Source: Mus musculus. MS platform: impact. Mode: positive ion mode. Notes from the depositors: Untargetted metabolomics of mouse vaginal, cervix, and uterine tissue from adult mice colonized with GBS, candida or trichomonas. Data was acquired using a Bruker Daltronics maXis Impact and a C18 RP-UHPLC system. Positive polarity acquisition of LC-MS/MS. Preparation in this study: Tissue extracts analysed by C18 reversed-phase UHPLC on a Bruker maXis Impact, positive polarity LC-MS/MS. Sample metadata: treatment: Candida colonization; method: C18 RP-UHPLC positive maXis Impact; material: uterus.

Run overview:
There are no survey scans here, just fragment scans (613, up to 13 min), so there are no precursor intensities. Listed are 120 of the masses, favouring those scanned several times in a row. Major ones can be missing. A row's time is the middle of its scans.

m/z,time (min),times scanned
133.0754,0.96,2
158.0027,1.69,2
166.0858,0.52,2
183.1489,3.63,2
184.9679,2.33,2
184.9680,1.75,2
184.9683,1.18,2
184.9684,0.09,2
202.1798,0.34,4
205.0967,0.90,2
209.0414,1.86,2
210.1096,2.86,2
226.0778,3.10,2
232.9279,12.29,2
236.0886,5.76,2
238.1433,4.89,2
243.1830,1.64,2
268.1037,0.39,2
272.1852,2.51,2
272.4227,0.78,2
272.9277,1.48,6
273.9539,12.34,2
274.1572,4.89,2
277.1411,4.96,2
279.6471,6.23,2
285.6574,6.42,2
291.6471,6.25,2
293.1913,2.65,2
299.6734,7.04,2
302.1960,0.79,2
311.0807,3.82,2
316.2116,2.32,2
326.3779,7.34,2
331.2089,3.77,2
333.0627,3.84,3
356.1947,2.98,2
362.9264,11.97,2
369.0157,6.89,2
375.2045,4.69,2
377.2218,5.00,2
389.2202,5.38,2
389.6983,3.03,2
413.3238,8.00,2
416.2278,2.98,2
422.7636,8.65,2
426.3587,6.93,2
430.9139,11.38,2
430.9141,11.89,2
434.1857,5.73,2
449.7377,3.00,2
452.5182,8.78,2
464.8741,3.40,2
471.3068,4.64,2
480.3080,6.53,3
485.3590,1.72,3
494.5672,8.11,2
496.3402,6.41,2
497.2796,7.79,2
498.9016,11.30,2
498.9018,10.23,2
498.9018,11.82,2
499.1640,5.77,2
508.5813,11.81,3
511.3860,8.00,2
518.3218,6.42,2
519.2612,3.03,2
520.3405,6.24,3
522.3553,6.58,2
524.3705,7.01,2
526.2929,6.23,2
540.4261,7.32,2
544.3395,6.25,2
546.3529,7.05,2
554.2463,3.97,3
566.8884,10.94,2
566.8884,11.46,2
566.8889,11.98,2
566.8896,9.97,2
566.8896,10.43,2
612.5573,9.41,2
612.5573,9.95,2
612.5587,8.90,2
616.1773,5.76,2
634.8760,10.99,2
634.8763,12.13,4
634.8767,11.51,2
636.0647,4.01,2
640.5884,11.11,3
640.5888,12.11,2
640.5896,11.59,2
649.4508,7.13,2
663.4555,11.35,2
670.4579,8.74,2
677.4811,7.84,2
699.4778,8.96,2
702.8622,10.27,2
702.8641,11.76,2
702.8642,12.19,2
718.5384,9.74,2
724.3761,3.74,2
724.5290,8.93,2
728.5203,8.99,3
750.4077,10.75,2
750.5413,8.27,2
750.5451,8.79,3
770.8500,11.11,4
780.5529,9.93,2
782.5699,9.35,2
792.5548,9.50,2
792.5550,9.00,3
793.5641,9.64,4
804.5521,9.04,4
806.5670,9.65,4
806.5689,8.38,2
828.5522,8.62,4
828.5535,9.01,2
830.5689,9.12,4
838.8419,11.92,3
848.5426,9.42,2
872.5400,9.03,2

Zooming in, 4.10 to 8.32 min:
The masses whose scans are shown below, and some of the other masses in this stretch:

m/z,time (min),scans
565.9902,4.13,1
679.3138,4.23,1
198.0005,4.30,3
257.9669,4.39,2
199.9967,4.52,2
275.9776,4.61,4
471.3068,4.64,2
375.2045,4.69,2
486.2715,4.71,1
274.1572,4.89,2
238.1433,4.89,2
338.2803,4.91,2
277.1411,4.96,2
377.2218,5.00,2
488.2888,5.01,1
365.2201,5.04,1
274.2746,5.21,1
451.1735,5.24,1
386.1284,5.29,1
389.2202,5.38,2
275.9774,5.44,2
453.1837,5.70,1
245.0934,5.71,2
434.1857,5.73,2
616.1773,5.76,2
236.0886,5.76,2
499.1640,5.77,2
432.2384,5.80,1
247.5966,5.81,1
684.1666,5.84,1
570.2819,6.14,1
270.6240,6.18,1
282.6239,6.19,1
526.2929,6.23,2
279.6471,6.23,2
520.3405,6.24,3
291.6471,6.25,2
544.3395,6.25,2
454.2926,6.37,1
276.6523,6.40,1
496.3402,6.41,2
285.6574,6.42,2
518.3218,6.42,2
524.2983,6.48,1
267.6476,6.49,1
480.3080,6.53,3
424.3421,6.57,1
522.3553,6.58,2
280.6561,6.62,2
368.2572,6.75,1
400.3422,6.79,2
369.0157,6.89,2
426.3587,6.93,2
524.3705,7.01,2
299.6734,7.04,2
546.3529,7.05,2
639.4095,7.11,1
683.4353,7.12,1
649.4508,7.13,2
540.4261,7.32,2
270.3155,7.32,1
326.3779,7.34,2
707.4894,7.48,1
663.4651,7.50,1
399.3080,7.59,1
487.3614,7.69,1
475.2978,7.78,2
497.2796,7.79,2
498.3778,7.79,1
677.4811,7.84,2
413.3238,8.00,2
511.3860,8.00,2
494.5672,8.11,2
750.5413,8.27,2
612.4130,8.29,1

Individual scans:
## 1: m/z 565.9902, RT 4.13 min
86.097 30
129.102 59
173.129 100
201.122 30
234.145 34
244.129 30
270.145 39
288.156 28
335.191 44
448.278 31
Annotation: Fragments with one fitting formula: 86.097 C5H12N+. Possible markers: 86.097 (leucine or isoleucine immonium).

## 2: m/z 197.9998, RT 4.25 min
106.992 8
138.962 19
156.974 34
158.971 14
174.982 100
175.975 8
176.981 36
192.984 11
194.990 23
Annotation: Likely inorganic or metal-containing ion.

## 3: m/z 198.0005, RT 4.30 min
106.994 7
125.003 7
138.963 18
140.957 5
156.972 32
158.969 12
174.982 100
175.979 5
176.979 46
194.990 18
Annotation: Likely inorganic or metal-containing ion.

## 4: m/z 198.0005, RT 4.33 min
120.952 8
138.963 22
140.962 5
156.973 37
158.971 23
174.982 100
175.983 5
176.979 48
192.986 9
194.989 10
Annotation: Likely inorganic or metal-containing ion.

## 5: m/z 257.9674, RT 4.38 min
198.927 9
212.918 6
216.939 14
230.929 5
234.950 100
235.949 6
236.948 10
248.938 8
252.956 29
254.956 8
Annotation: Likely inorganic or metal-containing ion.

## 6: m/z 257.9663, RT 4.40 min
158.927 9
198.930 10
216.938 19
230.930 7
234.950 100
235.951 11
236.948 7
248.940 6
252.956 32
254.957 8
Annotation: Likely inorganic or metal-containing ion.

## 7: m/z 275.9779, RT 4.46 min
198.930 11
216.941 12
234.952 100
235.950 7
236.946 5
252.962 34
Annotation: Likely inorganic or metal-containing ion.

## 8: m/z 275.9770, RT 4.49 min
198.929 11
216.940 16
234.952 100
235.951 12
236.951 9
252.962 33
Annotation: Likely inorganic or metal-containing ion.

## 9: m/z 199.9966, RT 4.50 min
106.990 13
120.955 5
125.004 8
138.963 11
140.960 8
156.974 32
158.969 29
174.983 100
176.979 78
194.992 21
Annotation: Likely inorganic or metal-containing ion.

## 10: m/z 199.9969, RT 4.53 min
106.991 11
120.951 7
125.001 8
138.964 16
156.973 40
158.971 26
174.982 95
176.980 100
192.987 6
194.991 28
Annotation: Likely inorganic or metal-containing ion.

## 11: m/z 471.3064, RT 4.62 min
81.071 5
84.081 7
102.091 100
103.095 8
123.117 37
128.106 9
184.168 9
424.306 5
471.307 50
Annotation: Likely formula C24H42N2O7 ([M+H]+, ion C24H43N2O7+).
Peak formulas, by exact mass:
  471.307 C24H43N2O7+ (precursor)
  184.168 C11H22NO+
  128.106 C7H14NO+
  123.117 C9H15+
  102.091 C5H12NO+
  84.081 C5H10N+

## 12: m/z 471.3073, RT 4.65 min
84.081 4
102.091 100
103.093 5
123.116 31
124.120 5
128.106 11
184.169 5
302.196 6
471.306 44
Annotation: Likely formula C24H42N2O7 ([M+H]+, ion C24H43N2O7+).
Peak formulas, by exact mass:
  471.306 C24H43N2O7+ (precursor)
  302.196 C15H28NO5+
  184.169 C11H22NO+
  128.106 C7H14NO+
  123.116 C9H15+
  102.091 C5H12NO+
  84.081 C5H10N+

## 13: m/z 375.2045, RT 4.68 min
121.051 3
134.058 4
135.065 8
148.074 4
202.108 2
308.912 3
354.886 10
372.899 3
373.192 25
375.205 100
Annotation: Best ion formula, uncertain: C24H27N2O2+. A better scan would help confirm this.

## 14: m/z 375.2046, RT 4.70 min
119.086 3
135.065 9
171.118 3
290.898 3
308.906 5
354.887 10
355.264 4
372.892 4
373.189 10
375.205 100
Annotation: Best ion formula, uncertain: C24H27N2O2+. A better scan would help confirm this.

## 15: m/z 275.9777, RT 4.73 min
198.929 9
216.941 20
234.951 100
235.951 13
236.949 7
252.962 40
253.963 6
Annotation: Likely inorganic or metal-containing ion.

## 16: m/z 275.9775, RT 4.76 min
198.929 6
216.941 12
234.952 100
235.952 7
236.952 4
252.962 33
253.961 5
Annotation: Likely inorganic or metal-containing ion.

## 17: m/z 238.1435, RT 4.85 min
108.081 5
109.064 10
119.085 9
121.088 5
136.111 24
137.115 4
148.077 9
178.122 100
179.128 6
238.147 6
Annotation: Likely formula C13H19NO3 ([M+H]+, ion C13H20NO3+).
Peak formulas, by exact mass:
  178.122 C11H16NO+ loss of C2H4O2
  136.111 C9H14N+
  119.085 C9H11+
  109.064 C7H9O+
  108.081 C7H10N+

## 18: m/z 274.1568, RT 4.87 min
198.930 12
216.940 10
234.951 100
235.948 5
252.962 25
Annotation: Likely inorganic or metal-containing ion.

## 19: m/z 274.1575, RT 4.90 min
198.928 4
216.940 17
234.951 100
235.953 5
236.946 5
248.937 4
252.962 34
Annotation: Likely inorganic or metal-containing ion.

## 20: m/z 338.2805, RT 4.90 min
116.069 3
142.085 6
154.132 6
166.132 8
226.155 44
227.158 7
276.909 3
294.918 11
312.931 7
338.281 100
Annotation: Candidate ion formulas, none certain: C19H36N3O2+, score 0.08. Fragments with one fitting formula: 116.069 C5H10NO2+.

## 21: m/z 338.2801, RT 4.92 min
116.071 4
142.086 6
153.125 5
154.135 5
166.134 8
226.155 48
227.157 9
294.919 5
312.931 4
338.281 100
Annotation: Best ion formula, uncertain: C19H36N3O2+.
Peak formulas, by exact mass:
  338.281 C19H36N3O2+ (precursor)
  226.155 C11H20N3O2+
  166.134 C9H16N3+
  142.086 C7H12NO2+
  116.071 C5H10NO2+

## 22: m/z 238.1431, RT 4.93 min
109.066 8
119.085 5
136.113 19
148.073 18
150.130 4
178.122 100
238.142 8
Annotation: Likely formula C13H19NO3 ([M+H]+, ion C13H20NO3+). A better scan would help confirm this.
Peak formulas, by exact mass:
  238.142 C13H20NO3+ (precursor)
  178.122 C11H16NO+ loss of C2H4O2
  119.085 C9H11+

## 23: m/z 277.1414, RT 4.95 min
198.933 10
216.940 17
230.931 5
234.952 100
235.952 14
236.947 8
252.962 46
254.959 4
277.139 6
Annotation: Likely inorganic or metal-containing ion.

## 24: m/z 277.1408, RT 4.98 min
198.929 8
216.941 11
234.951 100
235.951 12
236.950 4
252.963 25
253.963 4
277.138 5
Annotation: Likely inorganic or metal-containing ion.

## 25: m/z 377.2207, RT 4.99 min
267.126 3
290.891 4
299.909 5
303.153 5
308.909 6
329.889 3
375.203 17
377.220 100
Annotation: Best ion formula, uncertain: C24H29N2O2+. A better scan would help confirm this.

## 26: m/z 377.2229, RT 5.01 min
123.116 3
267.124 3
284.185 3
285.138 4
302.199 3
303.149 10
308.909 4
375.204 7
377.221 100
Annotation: Best ion formula, uncertain: C24H29N2O2+. A better scan would help confirm this.
Ranked candidates for C24H28N2O2 [M+H]+:
  O=C(O)c1cccc(N=Cc2ccc(N3CCC4(CCCCC4)CC3)cc2)c1 16%
  other 84%
Peak formulas, by exact mass:
  377.221 C24H29N2O2+ (precursor)
  303.149 C20H19N2O+ loss of C4H10O
  302.199 C18H26N2O2+•
  267.124 C17H17NO2+•
  123.116 C9H15+

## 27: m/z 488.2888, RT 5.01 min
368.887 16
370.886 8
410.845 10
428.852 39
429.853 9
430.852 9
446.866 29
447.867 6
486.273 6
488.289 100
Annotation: Best ion formula, uncertain: C28H39N3NaO3+. A better scan would help confirm this.

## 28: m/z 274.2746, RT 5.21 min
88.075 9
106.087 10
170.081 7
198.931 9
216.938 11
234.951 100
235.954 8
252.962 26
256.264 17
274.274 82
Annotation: The ion is C16H36NO2+. Much of the strong signal is not assigned to this ion.

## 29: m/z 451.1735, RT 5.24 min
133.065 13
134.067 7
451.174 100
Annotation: The ion is C24H28NaO7+. Another ion of the same compound would help confirm this.
Peak formulas, by exact mass:
  451.174 C24H28NaO7+ (precursor)
  133.065 C9H9O+

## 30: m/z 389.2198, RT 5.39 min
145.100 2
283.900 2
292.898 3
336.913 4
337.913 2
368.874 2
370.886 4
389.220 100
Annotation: Best ion formula, uncertain: C23H30N2NaO2+. A better scan would help confirm this.

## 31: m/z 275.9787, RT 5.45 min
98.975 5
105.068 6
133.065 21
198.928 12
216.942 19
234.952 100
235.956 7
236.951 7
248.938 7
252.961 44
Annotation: Likely inorganic or metal-containing ion.

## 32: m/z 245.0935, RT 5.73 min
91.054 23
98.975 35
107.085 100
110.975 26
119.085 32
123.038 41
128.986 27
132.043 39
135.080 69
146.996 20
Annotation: Fragments with one fitting formula: 135.080 C9H11O+, 119.085 C9H11+, 107.085 C8H11+, 91.054 C7H7+. Possible markers: 91.054 (benzyl or tropylium).

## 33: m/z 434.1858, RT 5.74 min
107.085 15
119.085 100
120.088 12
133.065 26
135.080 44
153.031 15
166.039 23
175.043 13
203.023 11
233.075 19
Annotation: Fragments with one fitting formula: 119.085 C9H11+, 107.085 C8H11+.

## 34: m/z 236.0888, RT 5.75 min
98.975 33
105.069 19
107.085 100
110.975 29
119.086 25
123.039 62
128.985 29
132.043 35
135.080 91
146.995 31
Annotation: Fragments with one fitting formula: 107.085 C8H11+, 105.069 C8H9+.

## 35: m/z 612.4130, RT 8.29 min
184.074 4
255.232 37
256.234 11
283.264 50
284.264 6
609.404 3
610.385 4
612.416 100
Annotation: Candidate ion formulas, none certain: C33H58NO9+, score 0.10.

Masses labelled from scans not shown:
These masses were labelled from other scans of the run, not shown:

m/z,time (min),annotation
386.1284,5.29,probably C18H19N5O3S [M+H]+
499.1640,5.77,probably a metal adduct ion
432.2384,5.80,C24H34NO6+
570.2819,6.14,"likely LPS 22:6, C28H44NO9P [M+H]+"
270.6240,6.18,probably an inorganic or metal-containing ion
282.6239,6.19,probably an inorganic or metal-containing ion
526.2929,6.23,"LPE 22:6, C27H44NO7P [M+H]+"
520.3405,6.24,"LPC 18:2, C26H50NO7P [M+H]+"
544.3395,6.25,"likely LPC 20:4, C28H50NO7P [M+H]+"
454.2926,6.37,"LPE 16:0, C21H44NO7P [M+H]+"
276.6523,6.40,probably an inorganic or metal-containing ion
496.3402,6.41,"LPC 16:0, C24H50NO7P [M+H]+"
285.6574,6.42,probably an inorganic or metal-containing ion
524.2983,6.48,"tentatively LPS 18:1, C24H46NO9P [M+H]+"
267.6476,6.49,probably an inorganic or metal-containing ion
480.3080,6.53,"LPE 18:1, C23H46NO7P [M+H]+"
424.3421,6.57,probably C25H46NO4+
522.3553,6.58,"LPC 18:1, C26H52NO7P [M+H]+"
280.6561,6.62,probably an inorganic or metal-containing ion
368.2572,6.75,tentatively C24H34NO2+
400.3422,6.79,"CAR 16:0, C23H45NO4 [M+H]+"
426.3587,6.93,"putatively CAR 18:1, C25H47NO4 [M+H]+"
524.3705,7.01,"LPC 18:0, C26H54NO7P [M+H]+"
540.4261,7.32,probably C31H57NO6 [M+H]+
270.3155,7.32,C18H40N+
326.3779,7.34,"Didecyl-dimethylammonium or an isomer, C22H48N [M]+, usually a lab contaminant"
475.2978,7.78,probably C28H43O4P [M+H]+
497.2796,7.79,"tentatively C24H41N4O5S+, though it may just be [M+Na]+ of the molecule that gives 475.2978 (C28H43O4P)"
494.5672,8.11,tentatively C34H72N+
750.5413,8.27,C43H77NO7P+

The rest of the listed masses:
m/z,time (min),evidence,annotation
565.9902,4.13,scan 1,unlabelled
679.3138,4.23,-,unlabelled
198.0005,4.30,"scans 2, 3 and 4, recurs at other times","probably an inorganic or metal-containing ion (perhaps background, or a peak's tail)"
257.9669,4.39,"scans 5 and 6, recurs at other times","probably an inorganic or metal-containing ion (perhaps background, or a peak's tail)"
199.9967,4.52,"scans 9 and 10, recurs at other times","probably an inorganic or metal-containing ion (perhaps background, or a peak's tail)"
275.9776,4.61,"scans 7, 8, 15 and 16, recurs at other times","probably an inorganic or metal-containing ion (perhaps background, or a peak's tail)"
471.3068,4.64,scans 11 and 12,probably C24H42N2O7 [M+H]+
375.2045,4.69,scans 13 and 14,tentatively C24H27N2O2+
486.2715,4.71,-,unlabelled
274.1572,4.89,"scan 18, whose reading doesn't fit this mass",unlabelled
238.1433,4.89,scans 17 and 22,probably C13H19NO3 [M+H]+
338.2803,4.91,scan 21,tentatively C19H36N3O2+
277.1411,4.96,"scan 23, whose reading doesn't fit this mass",unlabelled
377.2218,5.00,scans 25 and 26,tentatively C24H29N2O2+
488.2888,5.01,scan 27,tentatively C28H39N3NaO3+
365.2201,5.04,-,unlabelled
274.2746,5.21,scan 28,probably C16H36NO2+ (the spectrum may be mixed)
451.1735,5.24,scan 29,probably C24H28NaO7+
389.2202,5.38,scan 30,tentatively C23H30N2NaO2+
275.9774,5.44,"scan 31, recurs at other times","probably an inorganic or metal-containing ion (perhaps background, or a peak's tail)"
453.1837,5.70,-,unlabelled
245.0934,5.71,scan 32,unlabelled
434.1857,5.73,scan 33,unlabelled
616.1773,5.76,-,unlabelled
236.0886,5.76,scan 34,unlabelled
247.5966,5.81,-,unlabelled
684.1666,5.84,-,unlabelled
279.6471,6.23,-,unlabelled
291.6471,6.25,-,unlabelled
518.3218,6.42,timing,probably [M+Na]+ of the molecule that gives 496.3402 (LPC 16:0)
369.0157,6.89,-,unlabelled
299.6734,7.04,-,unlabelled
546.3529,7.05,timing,probably [M+Na]+ of the molecule that gives 524.3705 (LPC 18:0)
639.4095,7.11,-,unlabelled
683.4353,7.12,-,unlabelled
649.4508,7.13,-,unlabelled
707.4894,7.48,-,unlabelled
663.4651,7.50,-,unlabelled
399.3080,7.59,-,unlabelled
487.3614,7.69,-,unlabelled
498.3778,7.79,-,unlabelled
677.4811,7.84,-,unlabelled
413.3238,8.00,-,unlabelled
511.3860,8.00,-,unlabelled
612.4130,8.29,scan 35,unlabelled

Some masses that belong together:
- At 6.41 min, 2 masses probably come from one molecule, LPC 16:0 (C24H50NO7P): 496.3402 [M+H]+ and 518.3218 [M+Na]+.
- At 7.01 min, 2 masses probably come from one molecule, LPC 18:0 (C26H54NO7P): 524.3705 [M+H]+ and 546.3529 [M+Na]+.